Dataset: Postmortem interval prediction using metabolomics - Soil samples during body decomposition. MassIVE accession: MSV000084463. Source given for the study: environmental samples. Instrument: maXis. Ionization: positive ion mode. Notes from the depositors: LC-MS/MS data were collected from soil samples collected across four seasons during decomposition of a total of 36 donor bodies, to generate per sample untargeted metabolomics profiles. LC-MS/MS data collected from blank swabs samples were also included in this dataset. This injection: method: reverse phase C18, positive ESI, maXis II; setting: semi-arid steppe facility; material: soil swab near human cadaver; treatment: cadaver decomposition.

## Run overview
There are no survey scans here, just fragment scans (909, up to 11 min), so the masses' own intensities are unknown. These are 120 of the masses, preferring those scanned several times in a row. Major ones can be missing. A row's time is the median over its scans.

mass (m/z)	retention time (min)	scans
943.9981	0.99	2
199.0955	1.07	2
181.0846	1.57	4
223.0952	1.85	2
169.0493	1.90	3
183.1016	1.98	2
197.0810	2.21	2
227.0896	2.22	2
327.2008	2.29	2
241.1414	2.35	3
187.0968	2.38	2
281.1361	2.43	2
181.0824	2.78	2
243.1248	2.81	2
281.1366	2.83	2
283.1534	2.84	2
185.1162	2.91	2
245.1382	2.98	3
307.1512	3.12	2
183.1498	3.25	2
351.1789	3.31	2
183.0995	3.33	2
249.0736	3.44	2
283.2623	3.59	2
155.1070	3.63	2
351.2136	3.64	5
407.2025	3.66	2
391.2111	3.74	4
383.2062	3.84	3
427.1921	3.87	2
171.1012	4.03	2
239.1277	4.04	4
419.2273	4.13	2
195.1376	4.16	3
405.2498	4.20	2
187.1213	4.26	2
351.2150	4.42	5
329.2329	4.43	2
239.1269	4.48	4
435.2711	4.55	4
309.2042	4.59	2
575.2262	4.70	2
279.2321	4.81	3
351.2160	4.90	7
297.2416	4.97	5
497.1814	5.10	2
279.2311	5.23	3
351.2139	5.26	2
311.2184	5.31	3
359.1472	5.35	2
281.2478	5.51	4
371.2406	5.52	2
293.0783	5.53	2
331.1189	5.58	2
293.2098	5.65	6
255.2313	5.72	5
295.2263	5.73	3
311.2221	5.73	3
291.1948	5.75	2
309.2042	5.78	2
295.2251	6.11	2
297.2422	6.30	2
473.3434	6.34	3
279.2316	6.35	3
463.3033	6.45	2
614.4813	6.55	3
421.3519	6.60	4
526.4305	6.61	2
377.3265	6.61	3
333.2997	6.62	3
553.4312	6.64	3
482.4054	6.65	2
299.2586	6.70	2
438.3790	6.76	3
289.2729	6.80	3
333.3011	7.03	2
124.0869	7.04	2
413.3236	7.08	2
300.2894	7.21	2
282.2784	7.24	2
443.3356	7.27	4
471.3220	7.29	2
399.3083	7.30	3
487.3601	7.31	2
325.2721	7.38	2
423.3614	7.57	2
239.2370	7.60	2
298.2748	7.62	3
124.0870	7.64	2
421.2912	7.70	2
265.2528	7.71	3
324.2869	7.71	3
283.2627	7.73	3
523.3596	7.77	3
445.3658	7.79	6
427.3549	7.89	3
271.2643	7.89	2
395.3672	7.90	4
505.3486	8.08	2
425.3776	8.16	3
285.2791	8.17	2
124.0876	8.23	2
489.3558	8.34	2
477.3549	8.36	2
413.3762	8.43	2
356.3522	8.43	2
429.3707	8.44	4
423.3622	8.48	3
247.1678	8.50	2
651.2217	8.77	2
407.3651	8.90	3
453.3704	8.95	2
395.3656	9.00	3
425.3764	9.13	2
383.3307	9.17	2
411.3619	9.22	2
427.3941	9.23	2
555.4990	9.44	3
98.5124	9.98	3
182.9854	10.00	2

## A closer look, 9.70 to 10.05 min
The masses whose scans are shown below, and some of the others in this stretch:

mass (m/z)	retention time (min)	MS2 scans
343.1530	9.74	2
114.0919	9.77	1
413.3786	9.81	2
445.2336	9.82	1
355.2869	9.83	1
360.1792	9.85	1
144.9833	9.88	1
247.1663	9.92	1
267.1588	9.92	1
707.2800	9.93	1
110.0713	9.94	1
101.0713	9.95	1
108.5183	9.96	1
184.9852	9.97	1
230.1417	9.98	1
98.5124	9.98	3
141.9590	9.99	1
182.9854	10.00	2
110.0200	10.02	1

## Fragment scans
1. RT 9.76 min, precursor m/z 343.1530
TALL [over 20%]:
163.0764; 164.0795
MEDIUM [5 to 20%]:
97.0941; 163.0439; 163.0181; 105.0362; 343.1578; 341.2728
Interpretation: Likely formula C20H22O5 ([M+H]+, ion C20H23O5+). A better scan would help confirm this.
Chance of each structure for C20H22O5 [M+H]+:
  Di(propylene glycol) dibenzoate, CC(COCC(C)OC(=O)c1ccccc1)OC(=O)c1ccccc1, p=42%
  something else, p=58%
Annotated peaks:
  163.0764 C10H11O2+
  343.1578 C20H23O5+ precursor

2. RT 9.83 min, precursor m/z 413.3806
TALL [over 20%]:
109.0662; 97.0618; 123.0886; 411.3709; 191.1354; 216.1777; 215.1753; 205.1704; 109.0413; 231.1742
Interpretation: Ion formula probably C29H49O+. A better scan would help confirm this.

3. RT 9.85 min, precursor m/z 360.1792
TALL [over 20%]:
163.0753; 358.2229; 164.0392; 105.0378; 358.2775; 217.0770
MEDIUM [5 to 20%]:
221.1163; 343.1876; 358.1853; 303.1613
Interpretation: Ion formula probably C20H26NO5+. Much of the strong signal is not assigned to this ion.

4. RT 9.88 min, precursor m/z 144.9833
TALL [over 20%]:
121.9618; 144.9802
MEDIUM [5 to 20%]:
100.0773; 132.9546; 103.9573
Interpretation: Probably not a sample metabolite as such: chromium adduct ion, CrC2H7NO3+.

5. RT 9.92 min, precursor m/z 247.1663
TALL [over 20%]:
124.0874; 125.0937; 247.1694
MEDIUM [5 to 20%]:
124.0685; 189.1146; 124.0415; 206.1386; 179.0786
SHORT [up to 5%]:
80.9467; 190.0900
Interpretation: Ion formula probably C12H19N6+. A better scan would help confirm this.
Annotated peaks:
  124.0874 C6H10N3+
  189.1146 C10H13N4+ loss of C2H6N2
  206.1386 C10H16N5+ loss of C2H3N
  247.1694 C12H19N6+ precursor

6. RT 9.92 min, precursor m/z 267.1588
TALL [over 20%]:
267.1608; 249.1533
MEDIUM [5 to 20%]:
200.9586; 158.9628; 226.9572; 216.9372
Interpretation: Ion formula probably C15H23O4+. A better scan would help confirm this.

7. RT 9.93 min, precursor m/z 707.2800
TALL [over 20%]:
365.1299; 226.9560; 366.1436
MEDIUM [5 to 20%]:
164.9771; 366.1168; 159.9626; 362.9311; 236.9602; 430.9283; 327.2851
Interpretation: [2M+Na]+ of C20H22O5; a weak lead is Di(propylene glycol) dibenzoate, CC(COCC(C)OC(=O)c1ccccc1)OC(=O)c1ccccc1 or something close to it. This ion alone may not settle the call.

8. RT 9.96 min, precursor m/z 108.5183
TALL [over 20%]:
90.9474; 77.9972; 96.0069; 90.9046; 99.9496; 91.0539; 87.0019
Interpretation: Reads as inorganic or metal-containing ion. A better scan would help confirm this.

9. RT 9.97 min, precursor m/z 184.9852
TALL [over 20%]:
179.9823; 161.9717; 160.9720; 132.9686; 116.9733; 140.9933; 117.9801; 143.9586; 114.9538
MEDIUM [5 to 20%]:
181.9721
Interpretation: Reads as inorganic or metal-containing ion. A better scan would help confirm this.

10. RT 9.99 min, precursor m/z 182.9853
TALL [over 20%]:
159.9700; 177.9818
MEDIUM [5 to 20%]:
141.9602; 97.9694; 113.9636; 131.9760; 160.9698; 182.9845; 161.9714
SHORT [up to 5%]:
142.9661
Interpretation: Reads as inorganic or metal-containing ion.

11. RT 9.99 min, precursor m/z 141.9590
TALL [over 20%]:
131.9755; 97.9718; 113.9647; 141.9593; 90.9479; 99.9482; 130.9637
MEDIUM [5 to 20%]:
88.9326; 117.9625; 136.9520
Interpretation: Reads as inorganic or metal-containing ion. A better scan would help confirm this.

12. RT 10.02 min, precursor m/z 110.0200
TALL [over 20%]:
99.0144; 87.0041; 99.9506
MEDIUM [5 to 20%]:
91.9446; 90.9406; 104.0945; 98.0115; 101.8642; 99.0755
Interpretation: Reads as inorganic or metal-containing ion. A better scan would help confirm this.

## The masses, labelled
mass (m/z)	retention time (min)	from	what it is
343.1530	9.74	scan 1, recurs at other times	probably C20H22O5 [M+H]+ (perhaps background, or a peak's tail)
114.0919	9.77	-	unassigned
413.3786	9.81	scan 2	tentatively C29H49O+
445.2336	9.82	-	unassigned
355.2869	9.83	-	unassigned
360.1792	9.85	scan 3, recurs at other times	tentatively C20H26NO5+ (the spectrum may be mixed) (perhaps background, or a peak's tail)
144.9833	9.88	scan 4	probably a chromium adduct ion
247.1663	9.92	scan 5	tentatively C12H19N6+
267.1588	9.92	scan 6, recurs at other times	tentatively C15H23O4+ (perhaps background, or a peak's tail)
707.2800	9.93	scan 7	tentatively Di(propylene glycol) dibenzoate or an isomer, C20H22O5 [2M+Na]+, usually a lab contaminant
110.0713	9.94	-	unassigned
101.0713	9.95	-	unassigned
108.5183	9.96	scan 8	probably an inorganic or metal-containing ion
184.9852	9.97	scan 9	probably an inorganic or metal-containing ion
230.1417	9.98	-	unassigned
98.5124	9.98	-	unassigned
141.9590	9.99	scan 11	probably an inorganic or metal-containing ion
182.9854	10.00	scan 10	probably an inorganic or metal-containing ion
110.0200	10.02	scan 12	probably an inorganic or metal-containing ion